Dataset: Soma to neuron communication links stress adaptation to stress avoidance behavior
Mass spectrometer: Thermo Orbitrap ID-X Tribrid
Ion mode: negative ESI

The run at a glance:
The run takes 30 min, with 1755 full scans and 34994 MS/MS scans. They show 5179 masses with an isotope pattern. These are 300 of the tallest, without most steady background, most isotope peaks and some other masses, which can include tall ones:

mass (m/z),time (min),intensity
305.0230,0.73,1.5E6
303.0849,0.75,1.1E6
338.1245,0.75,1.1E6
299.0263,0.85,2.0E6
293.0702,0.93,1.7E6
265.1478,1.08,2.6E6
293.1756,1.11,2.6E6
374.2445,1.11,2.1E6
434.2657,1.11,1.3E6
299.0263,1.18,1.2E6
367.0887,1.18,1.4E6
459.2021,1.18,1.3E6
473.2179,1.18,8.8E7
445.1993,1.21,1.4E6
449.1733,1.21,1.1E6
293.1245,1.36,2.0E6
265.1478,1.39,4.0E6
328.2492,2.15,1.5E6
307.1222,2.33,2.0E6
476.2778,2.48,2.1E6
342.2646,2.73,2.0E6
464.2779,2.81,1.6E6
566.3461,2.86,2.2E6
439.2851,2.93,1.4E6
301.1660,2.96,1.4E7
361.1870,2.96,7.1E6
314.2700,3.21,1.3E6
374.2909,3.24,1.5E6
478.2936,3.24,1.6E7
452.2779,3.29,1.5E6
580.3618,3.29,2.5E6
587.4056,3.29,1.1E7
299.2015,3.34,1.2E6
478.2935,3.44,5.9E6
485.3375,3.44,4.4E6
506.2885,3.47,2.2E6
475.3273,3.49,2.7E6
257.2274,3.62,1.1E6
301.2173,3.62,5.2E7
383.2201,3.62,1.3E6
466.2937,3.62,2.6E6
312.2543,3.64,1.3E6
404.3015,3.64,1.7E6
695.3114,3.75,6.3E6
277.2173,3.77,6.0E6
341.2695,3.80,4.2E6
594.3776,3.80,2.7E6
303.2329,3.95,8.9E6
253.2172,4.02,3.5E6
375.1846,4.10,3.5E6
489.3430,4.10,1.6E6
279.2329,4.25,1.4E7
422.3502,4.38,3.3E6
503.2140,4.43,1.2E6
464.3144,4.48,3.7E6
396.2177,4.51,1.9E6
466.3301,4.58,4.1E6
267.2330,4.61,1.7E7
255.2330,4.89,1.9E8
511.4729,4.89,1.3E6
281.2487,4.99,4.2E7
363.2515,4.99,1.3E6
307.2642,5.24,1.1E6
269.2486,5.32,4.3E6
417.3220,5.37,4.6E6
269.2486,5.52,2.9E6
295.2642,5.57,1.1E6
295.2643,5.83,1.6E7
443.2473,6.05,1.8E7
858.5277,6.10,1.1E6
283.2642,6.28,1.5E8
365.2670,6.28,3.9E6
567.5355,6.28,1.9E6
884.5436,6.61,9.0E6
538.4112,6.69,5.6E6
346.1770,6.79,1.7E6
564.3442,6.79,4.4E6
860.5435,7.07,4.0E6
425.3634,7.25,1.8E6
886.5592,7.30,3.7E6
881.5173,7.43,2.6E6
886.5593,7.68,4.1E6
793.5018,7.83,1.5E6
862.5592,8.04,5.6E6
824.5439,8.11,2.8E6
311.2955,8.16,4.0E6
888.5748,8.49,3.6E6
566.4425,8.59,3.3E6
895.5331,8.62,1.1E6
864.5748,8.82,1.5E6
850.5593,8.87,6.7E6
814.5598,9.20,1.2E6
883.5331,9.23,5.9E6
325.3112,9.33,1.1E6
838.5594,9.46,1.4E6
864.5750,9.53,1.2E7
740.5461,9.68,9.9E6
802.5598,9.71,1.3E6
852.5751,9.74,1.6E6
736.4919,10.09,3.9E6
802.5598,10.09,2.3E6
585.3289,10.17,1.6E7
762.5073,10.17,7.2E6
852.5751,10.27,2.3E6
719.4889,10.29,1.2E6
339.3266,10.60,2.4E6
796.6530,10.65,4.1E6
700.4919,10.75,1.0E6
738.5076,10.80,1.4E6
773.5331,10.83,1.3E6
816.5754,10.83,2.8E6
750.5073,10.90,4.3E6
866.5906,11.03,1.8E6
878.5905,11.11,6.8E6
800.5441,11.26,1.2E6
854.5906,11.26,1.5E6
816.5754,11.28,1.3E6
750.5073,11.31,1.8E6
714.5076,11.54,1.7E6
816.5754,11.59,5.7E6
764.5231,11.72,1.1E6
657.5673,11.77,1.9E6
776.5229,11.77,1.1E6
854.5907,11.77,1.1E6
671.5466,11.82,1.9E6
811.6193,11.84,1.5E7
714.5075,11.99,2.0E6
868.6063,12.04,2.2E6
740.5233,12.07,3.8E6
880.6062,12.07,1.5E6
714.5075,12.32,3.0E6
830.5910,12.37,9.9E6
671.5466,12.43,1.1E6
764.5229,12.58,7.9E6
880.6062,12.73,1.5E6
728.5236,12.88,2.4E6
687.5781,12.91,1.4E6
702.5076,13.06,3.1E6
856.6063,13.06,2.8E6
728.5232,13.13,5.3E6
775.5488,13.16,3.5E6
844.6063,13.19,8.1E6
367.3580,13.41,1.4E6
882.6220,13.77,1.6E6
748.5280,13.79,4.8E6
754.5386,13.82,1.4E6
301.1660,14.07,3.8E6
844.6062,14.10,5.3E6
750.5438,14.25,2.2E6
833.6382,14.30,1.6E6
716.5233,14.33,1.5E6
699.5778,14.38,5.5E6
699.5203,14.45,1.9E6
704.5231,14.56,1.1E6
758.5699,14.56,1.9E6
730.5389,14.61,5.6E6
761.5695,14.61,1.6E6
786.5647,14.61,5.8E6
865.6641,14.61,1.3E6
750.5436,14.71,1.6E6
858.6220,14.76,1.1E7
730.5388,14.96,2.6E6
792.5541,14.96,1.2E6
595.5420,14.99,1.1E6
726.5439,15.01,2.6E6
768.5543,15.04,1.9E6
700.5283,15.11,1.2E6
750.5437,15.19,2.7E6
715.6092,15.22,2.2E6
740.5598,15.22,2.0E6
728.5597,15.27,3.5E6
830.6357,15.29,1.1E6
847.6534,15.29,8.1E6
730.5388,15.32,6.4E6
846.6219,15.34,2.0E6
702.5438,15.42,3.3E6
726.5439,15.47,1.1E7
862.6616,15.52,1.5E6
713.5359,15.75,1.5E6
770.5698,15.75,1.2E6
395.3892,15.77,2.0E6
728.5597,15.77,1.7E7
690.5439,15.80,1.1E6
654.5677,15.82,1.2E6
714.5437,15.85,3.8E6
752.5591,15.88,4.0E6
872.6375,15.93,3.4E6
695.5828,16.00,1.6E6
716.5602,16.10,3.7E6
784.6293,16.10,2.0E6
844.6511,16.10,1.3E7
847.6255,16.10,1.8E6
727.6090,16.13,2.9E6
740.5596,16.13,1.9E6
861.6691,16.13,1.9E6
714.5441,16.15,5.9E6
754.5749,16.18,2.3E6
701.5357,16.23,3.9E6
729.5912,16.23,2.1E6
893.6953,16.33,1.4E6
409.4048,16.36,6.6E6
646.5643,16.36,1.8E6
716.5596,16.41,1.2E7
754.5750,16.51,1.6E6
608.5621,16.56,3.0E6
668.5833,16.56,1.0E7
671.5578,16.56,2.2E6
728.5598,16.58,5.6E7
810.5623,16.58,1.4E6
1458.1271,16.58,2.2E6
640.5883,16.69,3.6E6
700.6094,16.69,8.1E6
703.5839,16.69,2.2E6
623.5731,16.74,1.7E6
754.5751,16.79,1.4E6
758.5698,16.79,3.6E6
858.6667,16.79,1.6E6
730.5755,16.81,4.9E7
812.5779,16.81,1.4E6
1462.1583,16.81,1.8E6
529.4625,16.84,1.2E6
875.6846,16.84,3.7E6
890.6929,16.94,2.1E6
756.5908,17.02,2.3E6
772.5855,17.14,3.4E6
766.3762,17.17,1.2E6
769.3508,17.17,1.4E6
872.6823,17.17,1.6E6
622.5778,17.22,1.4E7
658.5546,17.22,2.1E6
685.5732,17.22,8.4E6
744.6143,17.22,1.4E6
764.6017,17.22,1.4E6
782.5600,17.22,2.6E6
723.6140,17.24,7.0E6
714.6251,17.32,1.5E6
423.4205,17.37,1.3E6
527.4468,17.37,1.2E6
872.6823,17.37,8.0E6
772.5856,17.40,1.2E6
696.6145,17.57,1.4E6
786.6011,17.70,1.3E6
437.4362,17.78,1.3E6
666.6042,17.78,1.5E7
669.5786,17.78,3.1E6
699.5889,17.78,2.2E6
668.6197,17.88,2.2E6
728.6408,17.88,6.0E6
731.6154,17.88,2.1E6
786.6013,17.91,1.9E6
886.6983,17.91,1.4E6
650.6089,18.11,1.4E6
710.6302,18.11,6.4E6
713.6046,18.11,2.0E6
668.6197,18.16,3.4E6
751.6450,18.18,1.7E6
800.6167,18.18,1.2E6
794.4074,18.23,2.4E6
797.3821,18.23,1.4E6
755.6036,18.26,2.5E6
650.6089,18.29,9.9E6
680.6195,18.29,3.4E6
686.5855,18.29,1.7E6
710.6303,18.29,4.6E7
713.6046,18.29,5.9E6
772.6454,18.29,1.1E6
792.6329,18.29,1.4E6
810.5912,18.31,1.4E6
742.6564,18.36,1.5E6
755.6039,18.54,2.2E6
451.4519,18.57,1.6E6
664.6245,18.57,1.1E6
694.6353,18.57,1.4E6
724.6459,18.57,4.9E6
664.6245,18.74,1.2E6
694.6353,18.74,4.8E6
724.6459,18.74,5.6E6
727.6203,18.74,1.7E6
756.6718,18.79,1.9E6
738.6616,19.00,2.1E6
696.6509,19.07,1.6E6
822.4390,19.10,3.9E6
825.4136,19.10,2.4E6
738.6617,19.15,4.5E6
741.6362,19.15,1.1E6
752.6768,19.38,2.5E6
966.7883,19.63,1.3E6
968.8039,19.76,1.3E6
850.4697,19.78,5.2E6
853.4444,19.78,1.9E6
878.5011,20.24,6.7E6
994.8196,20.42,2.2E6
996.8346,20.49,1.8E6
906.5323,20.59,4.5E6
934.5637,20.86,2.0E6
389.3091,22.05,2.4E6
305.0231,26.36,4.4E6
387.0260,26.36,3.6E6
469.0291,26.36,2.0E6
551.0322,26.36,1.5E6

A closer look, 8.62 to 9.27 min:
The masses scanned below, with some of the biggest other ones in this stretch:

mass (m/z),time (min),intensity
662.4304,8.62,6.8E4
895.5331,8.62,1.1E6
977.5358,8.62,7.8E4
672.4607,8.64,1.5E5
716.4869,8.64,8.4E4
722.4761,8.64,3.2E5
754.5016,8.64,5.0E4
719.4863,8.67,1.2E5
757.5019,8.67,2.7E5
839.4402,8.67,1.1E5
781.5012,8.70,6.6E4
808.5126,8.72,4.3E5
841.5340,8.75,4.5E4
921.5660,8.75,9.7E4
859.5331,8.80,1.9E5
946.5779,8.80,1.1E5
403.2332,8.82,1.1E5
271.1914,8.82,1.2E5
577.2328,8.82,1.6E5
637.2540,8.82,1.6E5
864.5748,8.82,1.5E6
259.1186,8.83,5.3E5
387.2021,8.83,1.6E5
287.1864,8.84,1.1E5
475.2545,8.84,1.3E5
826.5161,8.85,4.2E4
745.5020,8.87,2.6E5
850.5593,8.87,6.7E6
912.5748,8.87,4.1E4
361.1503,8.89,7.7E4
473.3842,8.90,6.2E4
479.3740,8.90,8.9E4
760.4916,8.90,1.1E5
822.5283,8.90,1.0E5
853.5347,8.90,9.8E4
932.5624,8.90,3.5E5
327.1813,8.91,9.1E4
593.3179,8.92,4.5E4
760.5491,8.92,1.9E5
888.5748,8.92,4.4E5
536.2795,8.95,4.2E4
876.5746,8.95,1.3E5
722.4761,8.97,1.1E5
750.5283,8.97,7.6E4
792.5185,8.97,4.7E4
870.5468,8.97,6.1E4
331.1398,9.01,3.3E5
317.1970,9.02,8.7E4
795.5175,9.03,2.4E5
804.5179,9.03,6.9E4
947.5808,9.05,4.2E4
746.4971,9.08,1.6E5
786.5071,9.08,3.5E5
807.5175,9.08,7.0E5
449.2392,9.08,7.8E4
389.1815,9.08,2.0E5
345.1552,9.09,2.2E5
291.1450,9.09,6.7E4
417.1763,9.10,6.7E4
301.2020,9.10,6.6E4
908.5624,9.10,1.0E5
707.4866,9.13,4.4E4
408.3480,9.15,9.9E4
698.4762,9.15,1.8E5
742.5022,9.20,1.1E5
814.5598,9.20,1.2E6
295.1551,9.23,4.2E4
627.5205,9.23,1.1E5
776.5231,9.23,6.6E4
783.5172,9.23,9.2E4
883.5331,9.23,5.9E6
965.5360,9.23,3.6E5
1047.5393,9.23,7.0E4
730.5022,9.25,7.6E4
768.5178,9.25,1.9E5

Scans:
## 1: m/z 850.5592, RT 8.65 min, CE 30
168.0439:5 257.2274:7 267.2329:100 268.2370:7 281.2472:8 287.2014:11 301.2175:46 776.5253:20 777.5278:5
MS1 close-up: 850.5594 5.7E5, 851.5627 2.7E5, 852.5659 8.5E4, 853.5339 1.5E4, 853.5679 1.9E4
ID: Fragments are those of a phosphatidylcholine. Mass fits PC 17:1_20:5, C45H78NO8P, as [M+CH3COO]-. Double-bond positions are not determined.
Assigned peaks: 168.0439 = C4H11NO4P-; 257.2274 = C19H29-; 267.2329 = C17H31O2-; 287.2014 = C19H27O2-; 301.2175 = C20H29O2-; 776.5253 = C44H75NO8P- (loss of C3H6O2)

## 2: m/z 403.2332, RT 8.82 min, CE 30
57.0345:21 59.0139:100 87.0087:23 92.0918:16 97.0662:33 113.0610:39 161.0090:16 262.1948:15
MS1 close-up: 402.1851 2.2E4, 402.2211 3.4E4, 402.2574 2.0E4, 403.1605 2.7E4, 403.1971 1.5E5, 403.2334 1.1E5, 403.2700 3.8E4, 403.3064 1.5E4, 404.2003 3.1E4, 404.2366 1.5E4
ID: The ion is C20H35O8-.
Assigned peaks: 57.0345 = C3H5O-; 59.0139 = C2H3O2-; 87.0087 = C3H3O3-; 97.0662 = C6H9O-; 113.0610 = C6H9O2-; 161.0090 = C5H5O6-; 262.1948 = C17H26O2-•

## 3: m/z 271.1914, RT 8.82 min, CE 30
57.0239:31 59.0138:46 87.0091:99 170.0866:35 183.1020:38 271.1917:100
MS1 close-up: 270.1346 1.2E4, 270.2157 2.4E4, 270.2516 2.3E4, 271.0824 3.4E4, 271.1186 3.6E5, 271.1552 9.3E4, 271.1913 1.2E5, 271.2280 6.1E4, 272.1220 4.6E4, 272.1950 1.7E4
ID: The ion is C15H27O4-.
Assigned peaks: 59.0138 = C2H3O2-; 87.0091 = C3H3O3-; 183.1020 = C10H15O3- (loss of C5H12O); 271.1917 = precursor

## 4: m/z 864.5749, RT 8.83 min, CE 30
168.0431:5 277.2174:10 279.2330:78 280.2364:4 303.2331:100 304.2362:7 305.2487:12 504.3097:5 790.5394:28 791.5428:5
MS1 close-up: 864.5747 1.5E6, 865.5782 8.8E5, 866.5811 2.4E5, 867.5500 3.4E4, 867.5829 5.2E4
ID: PC 18:2_20:4, C46H80NO8P, [M+CH3COO]-; phosphatidylcholine by its class-specific fragments. Double-bond positions are not determined.
Assigned peaks: 168.0431 = C4H11NO4P-; 277.2174 = C18H29O2-; 279.2330 = C18H31O2-; 303.2331 = C20H31O2-; 305.2487 = C20H33O2-; 504.3097 = C25H47NO7P-; 790.5394 = C45H77NO8P- (loss of C3H6O2)

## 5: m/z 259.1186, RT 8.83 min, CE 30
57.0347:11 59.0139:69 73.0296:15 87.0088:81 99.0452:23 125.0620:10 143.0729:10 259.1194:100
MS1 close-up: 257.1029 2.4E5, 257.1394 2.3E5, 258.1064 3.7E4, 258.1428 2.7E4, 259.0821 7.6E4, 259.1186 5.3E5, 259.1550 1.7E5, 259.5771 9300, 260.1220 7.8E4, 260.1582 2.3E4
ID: The ion is C12H19O6-.
Assigned peaks: 57.0347 = C3H5O-; 59.0139 = C2H3O2-; 73.0296 = C3H5O2-; 87.0088 = C3H3O3-; 99.0452 = C5H7O2-; 259.1194 = precursor

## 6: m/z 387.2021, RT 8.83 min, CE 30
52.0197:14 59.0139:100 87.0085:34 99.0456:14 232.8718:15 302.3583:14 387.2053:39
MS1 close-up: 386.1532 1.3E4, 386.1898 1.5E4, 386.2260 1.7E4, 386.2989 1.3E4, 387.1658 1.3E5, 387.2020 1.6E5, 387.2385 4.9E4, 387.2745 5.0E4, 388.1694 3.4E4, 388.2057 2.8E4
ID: The ion is C19H31O8-.
Assigned peaks: 59.0139 = C2H3O2-; 87.0085 = C3H3O3-; 99.0456 = C5H7O2-; 387.2053 = precursor

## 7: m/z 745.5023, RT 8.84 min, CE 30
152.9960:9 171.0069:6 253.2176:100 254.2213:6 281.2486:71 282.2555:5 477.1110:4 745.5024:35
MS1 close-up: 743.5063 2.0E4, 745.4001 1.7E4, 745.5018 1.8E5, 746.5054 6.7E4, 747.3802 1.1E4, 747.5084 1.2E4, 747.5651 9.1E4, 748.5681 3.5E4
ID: phosphatidylglycerol (or its isomer BMP); PG 16:1_18:1; C40H75O10P; [M-H]-. Double-bond positions are not determined.
Assigned peaks: 152.9960 = C3H6O5P-; 171.0069 = C3H8O6P-; 253.2176 = C16H29O2-; 281.2486 = C18H33O2-; 745.5024 = precursor

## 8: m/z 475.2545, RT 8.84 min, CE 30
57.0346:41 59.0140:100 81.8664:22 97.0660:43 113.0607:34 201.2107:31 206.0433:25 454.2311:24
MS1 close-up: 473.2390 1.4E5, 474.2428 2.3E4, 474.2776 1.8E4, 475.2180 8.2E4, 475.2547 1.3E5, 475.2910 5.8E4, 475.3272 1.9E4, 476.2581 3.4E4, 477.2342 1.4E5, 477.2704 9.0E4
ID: The ion is C23H39O10-.
Assigned peaks: 57.0346 = C3H5O-; 59.0140 = C2H3O2-; 97.0660 = C6H9O-; 113.0607 = C6H9O2-

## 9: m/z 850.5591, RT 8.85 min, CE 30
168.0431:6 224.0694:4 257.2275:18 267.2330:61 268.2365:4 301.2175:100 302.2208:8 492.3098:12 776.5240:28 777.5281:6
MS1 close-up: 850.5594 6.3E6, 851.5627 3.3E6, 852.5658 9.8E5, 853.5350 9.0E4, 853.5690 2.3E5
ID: Level 3: PC 17:1_20:5 | C45H78NO8P | [M+CH3COO]-.
Assigned peaks: 168.0431 = C4H11NO4P-; 224.0694 = C7H15NO5P-; 257.2275 = C19H29-; 267.2330 = C17H31O2-; 301.2175 = C20H29O2-; 492.3098 = C24H47NO7P-; 776.5240 = C44H75NO8P- (loss of C3H6O2)

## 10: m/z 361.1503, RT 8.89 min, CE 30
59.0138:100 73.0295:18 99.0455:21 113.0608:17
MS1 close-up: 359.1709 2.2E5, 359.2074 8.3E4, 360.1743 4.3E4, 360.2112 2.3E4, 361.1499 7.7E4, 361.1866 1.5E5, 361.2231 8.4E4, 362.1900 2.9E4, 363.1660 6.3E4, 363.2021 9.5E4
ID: The ion is C16H25O9-.
Assigned peaks: 59.0138 = C2H3O2-; 73.0295 = C3H5O2-; 99.0455 = C5H7O2-; 113.0608 = C6H9O2-

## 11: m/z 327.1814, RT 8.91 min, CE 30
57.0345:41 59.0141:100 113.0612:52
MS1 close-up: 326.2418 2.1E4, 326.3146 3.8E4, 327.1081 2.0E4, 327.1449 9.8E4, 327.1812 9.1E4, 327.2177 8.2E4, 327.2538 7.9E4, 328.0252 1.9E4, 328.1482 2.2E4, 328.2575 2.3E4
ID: The ion is C17H27O6-.
Assigned peaks: 57.0345 = C3H5O-; 59.0141 = C2H3O2-; 113.0612 = C6H9O2-

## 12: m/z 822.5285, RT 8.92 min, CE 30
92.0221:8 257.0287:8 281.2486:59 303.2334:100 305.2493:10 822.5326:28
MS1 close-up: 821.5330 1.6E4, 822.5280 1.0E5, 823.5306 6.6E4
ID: The ion is C45H77NO10P-. Class: Glycerophospholipids.
Assigned peaks: 281.2486 = C18H33O2-; 303.2334 = C20H31O2-; 305.2493 = C20H33O2-; 822.5326 = precursor

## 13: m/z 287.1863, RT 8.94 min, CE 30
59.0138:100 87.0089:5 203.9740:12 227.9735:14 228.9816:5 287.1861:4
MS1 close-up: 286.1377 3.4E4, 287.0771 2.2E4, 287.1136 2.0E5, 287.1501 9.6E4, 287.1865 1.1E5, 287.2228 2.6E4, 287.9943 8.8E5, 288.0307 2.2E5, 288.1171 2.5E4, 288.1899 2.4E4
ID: The ion is C15H27O5-. This ion alone may not settle the call.
Assigned peaks: 59.0138 = C2H3O2-; 87.0089 = C3H3O3-; 287.1861 = precursor

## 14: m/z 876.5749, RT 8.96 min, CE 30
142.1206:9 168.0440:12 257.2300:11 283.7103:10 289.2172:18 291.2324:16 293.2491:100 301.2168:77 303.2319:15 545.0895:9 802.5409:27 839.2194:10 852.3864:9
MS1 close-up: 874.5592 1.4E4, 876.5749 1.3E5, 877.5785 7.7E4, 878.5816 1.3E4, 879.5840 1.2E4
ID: PC 19:2_20:5, C47H80NO8P, [M+CH3COO]-; phosphatidylcholine by its class-specific fragments. Double-bond positions are not determined.
Assigned peaks: 168.0440 = C4H11NO4P-; 289.2172 = C19H29O2-; 291.2324 = C19H31O2-; 293.2491 = C19H33O2-; 301.2168 = C20H29O2-; 802.5409 = C46H77NO8P- (loss of C3H6O2)

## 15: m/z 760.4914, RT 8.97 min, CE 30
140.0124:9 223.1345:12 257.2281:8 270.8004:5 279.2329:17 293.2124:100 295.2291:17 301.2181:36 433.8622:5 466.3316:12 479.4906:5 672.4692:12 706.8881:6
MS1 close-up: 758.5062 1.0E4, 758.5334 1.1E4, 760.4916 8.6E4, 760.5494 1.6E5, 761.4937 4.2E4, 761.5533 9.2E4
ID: Likely formula C43H72NO8P ([M-H]-, ion C43H71NO8P-).
Assigned peaks: 140.0124 = C2H7NO4P-; 223.1345 = C13H19O3-; 257.2281 = C19H29-; 279.2329 = C18H31O2-; 293.2124 = C18H29O3-; 301.2181 = C20H29O2-

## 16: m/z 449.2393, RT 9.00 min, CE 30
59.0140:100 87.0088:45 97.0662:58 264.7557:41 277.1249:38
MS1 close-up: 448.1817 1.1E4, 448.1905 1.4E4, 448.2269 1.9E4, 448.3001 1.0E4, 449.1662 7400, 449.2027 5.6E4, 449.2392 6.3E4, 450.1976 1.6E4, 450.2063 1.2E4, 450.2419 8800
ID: Ion formula probably C21H37O10-. This ion alone may not settle the call.
Assigned peaks: 59.0140 = C2H3O2-; 87.0088 = C3H3O3-; 97.0662 = C6H9O-

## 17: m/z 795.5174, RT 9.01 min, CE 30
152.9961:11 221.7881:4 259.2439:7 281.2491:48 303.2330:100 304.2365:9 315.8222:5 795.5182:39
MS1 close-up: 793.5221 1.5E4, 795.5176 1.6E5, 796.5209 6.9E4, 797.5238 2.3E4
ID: Lipid: PG 18:1_20:4 (C44H77O10P, [M-H]-). Chain lengths come from the fragments; sn-positions and double-bond positions are open.
Assigned peaks: 152.9961 = C3H6O5P-; 259.2439 = C19H31-; 281.2491 = C18H33O2-; 303.2330 = C20H31O2-; 795.5182 = precursor

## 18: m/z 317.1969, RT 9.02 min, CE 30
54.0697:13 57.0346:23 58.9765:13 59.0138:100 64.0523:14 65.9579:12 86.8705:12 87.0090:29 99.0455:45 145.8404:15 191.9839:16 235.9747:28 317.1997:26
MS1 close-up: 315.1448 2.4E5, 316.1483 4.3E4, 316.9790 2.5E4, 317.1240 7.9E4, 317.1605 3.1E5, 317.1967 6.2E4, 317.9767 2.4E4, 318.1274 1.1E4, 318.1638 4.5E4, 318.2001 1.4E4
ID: Ion formula probably C16H29O6-. The spectrum may be mixed.
Assigned peaks: 57.0346 = C3H5O-; 59.0138 = C2H3O2-; 87.0090 = C3H3O3-; 99.0455 = C5H7O2-; 317.1997 = precursor

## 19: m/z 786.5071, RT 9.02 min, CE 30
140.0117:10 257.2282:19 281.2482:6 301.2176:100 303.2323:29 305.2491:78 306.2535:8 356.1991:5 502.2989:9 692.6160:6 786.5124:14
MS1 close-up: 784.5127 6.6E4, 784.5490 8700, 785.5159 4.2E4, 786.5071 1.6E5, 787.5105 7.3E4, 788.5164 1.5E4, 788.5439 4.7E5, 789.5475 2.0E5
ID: PE 40:8, C45H74NO8P, [M-H]-; phosphatidylethanolamine by its class-specific fragments.
Assigned peaks: 140.0117 = C2H7NO4P-; 257.2282 = C19H29-; 281.2482 = C18H33O2-; 301.2176 = C20H29O2-; 303.2323 = C20H31O2-; 305.2491 = C20H33O2-; 356.1991 = C18H31NO4P-; 786.5124 = precursor

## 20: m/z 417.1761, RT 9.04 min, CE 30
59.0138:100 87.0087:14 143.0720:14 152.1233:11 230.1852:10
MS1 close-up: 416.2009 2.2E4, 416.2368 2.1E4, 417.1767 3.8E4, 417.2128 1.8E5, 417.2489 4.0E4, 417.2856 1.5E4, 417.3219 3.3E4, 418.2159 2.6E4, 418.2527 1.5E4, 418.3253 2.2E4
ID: Ion formula probably C19H29O10-. The spectrum may be mixed.
Assigned peaks: 59.0138 = C2H3O2-; 87.0087 = C3H3O3-; 143.0720 = C7H11O3-

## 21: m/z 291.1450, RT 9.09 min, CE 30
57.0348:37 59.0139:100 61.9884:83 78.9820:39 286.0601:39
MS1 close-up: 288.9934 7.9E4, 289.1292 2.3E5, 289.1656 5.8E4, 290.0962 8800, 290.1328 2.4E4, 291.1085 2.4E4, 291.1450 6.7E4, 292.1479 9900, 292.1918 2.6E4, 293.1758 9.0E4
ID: Ion formula probably C13H23O7-. This ion alone may not settle the call. Some main peaks are unassigned, so the spectrum may be mixed.

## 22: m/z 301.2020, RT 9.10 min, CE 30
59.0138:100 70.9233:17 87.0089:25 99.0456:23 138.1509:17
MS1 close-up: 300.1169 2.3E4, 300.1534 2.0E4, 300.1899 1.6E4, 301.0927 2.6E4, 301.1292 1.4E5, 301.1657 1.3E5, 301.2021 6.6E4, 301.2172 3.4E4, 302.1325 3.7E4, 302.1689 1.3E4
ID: The ion is C16H29O5-.
Assigned peaks: 59.0138 = C2H3O2-; 87.0089 = C3H3O3-; 99.0456 = C5H7O2-

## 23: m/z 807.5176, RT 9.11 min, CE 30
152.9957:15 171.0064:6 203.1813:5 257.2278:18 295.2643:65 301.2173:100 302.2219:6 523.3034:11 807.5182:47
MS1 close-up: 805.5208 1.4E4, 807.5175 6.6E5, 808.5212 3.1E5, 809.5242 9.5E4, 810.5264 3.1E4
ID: phosphatidylglycerol (or its isomer BMP); PG 19:1_20:5; C45H77O10P; [M-H]-.
Assigned peaks: 152.9957 = C3H6O5P-; 171.0064 = C3H8O6P-; 203.1813 = C15H23-; 257.2278 = C19H29-; 295.2643 = C19H35O2-; 301.2173 = C20H29O2-; 523.3034 = C25H48O9P-; 807.5182 = precursor

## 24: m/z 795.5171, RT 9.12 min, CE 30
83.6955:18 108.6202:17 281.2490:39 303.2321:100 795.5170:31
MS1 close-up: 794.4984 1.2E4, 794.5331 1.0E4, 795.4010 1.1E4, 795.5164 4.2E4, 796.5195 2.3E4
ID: Likely formula C44H77O10P ([M-H]-, ion C44H76O10P-).
Assigned peaks: 281.2490 = C18H33O2-; 303.2321 = C20H31O2-; 795.5170 = precursor

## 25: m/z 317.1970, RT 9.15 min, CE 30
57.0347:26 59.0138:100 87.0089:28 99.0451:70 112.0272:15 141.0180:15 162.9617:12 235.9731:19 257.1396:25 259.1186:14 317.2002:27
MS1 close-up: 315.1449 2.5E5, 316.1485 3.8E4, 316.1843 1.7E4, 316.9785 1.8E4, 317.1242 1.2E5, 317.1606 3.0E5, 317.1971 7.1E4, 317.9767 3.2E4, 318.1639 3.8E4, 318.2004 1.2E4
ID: The ion is C16H29O6-.
Assigned peaks: 57.0347 = C3H5O-; 59.0138 = C2H3O2-; 87.0089 = C3H3O3-; 99.0451 = C5H7O2-; 257.1396 = C13H21O5- (loss of C3H8O); 259.1186 = C12H19O6- (loss of C4H10); 317.2002 = precursor

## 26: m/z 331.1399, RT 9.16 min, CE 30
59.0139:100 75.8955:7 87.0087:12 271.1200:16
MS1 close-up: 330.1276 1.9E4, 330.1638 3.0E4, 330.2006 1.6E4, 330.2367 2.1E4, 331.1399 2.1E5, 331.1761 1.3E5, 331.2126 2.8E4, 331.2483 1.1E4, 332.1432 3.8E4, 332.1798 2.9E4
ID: The ion is C15H23O8-.
Assigned peaks: 59.0139 = C2H3O2-; 87.0087 = C3H3O3-

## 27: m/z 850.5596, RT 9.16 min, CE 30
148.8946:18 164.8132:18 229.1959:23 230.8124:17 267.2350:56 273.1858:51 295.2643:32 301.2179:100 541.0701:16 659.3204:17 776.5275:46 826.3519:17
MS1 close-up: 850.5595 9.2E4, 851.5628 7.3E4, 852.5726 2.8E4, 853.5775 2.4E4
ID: phosphatidylcholine; PC 18:5_19:1; C45H78NO8P; [M+CH3COO]-. Double-bond positions are not determined.
Assigned peaks: 229.1959 = C17H25-; 273.1858 = C18H25O2-; 295.2643 = C19H35O2-; 301.2179 = C20H29O2-

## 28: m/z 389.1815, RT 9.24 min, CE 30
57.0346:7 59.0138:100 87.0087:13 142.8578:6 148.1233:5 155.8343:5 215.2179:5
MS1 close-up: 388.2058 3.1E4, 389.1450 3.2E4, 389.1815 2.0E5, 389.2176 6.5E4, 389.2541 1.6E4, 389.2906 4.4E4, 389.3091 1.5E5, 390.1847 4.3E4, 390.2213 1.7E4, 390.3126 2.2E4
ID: The ion is C18H29O9-.
Assigned peaks: 57.0346 = C3H5O-; 59.0138 = C2H3O2-; 87.0087 = C3H3O3-

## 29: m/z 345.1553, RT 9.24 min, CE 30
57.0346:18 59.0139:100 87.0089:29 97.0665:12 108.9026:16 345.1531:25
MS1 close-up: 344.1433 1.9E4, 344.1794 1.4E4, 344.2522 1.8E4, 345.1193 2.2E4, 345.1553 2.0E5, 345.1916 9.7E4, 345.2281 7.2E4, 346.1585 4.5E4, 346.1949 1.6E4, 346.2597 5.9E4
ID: The ion is C16H25O8-.
Assigned peaks: 57.0346 = C3H5O-; 59.0139 = C2H3O2-; 87.0089 = C3H3O3-; 97.0665 = C6H9O-; 345.1531 = precursor

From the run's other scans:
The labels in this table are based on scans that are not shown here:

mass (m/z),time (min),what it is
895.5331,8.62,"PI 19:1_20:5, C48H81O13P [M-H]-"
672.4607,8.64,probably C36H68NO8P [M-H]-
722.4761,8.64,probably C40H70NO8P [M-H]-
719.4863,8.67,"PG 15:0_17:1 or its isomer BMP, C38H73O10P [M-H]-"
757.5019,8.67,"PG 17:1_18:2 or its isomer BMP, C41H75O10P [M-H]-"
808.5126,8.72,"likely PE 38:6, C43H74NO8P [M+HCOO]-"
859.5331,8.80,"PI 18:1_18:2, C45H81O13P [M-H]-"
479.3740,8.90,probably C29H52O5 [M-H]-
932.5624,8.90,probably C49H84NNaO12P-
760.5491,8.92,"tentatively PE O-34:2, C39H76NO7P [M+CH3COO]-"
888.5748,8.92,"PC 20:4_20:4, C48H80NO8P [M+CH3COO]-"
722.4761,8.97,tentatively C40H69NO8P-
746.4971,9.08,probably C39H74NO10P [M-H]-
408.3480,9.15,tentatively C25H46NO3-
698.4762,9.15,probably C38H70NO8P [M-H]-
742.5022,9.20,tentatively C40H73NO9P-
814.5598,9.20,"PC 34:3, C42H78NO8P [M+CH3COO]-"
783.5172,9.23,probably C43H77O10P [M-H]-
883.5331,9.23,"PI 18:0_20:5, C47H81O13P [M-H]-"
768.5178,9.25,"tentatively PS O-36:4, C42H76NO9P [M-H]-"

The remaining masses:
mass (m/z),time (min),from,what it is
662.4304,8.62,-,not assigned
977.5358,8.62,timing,probably [M-H+CH3COONa]- of the molecule that gives 895.5331 (PI 19:1_20:5)
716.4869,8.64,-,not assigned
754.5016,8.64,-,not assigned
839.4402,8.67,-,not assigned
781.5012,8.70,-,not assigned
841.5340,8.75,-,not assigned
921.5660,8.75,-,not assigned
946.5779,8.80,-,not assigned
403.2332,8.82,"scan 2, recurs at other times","C20H35O8- (perhaps background, or a peak's tail)"
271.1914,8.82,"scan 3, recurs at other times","C15H27O4- (perhaps background, or a peak's tail)"
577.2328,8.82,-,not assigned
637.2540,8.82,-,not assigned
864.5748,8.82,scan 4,"PC 18:2_20:4, C46H80NO8P [M+CH3COO]-"
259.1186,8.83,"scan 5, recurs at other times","C12H19O6- (perhaps background, or a peak's tail)"
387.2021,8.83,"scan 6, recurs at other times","C19H31O8- (perhaps background, or a peak's tail)"
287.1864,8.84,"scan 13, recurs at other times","probably C15H27O5- (perhaps background, or a peak's tail)"
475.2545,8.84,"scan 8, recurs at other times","C23H39O10- (perhaps background, or a peak's tail)"
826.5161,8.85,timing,probably [M+Cl]- of the molecule that gives 850.5593 (PC 17:1_20:5)
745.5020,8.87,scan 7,"PG 16:1_18:1 or its isomer BMP, C40H75O10P [M-H]-"
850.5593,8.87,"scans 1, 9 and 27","PC 17:1_20:5, C45H78NO8P [M+CH3COO]-"
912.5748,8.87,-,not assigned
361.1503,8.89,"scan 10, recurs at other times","C16H25O9- (perhaps background, or a peak's tail)"
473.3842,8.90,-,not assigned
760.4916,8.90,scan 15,probably C43H72NO8P [M-H]-
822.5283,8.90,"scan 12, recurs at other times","C45H77NO10P- (perhaps background, or a peak's tail)"
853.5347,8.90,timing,probably [M+NO3]- of the molecule that gives 850.5593 (PC 17:1_20:5)
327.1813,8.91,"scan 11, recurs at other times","C17H27O6- (perhaps background, or a peak's tail)"
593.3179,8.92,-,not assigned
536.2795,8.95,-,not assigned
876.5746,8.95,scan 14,"PC 19:2_20:5, C47H80NO8P [M+CH3COO]-"
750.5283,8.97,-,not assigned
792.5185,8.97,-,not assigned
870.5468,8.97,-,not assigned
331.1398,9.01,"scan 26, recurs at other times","C15H23O8- (perhaps background, or a peak's tail)"
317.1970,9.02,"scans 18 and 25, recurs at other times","tentatively C16H29O6- (the spectrum may be mixed) (perhaps background, or a peak's tail)"
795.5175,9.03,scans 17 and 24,"PG 18:1_20:4 or its isomer BMP, C44H77O10P [M-H]-"
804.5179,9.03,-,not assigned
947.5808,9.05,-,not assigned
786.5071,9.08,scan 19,"PE 40:8, C45H74NO8P [M-H]-"
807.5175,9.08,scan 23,"PG 19:1_20:5 or its isomer BMP, C45H77O10P [M-H]-"
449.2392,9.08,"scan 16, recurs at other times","tentatively C21H37O10- (perhaps background, or a peak's tail)"
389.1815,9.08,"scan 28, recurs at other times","C18H29O9- (perhaps background, or a peak's tail)"
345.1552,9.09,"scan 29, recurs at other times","C16H25O8- (perhaps background, or a peak's tail)"
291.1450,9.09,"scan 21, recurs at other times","tentatively C13H23O7- (the spectrum may be mixed) (perhaps background, or a peak's tail)"
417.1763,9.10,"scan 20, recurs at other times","tentatively C19H29O10- (the spectrum may be mixed) (perhaps background, or a peak's tail)"
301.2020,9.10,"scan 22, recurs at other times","C16H29O5- (perhaps background, or a peak's tail)"
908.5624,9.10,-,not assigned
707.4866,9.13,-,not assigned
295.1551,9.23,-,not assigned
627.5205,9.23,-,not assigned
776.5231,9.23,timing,probably [M+Na-2H]- of the molecule that gives 814.5598 (PC 34:3)
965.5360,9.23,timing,probably [M-H+CH3COONa]- of the molecule that gives 883.5331 (PI 18:0_20:5)
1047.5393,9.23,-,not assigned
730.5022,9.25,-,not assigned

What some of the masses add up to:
- At 8.62 min, 2 masses probably come from one molecule, PI 19:1_20:5 (C48H81O13P): 895.5331 [M-H]- and 977.5358 [M-H+CH3COONa]-.
- At 8.87 min, 3 masses probably come from one molecule, PC 17:1_20:5 (C45H78NO8P): 850.5593 [M+CH3COO]-, 826.5161 [M+Cl]- and 853.5347 [M+NO3]-.
- At 9.20 min, 2 masses probably come from one molecule, PC 34:3 (C42H78NO8P): 814.5598 [M+CH3COO]- and 776.5231 [M+Na-2H]-.
- At 9.23 min, 2 masses probably come from one molecule, PI 18:0_20:5 (C47H81O13P): 883.5331 [M-H]- and 965.5360 [M-H+CH3COONa]-.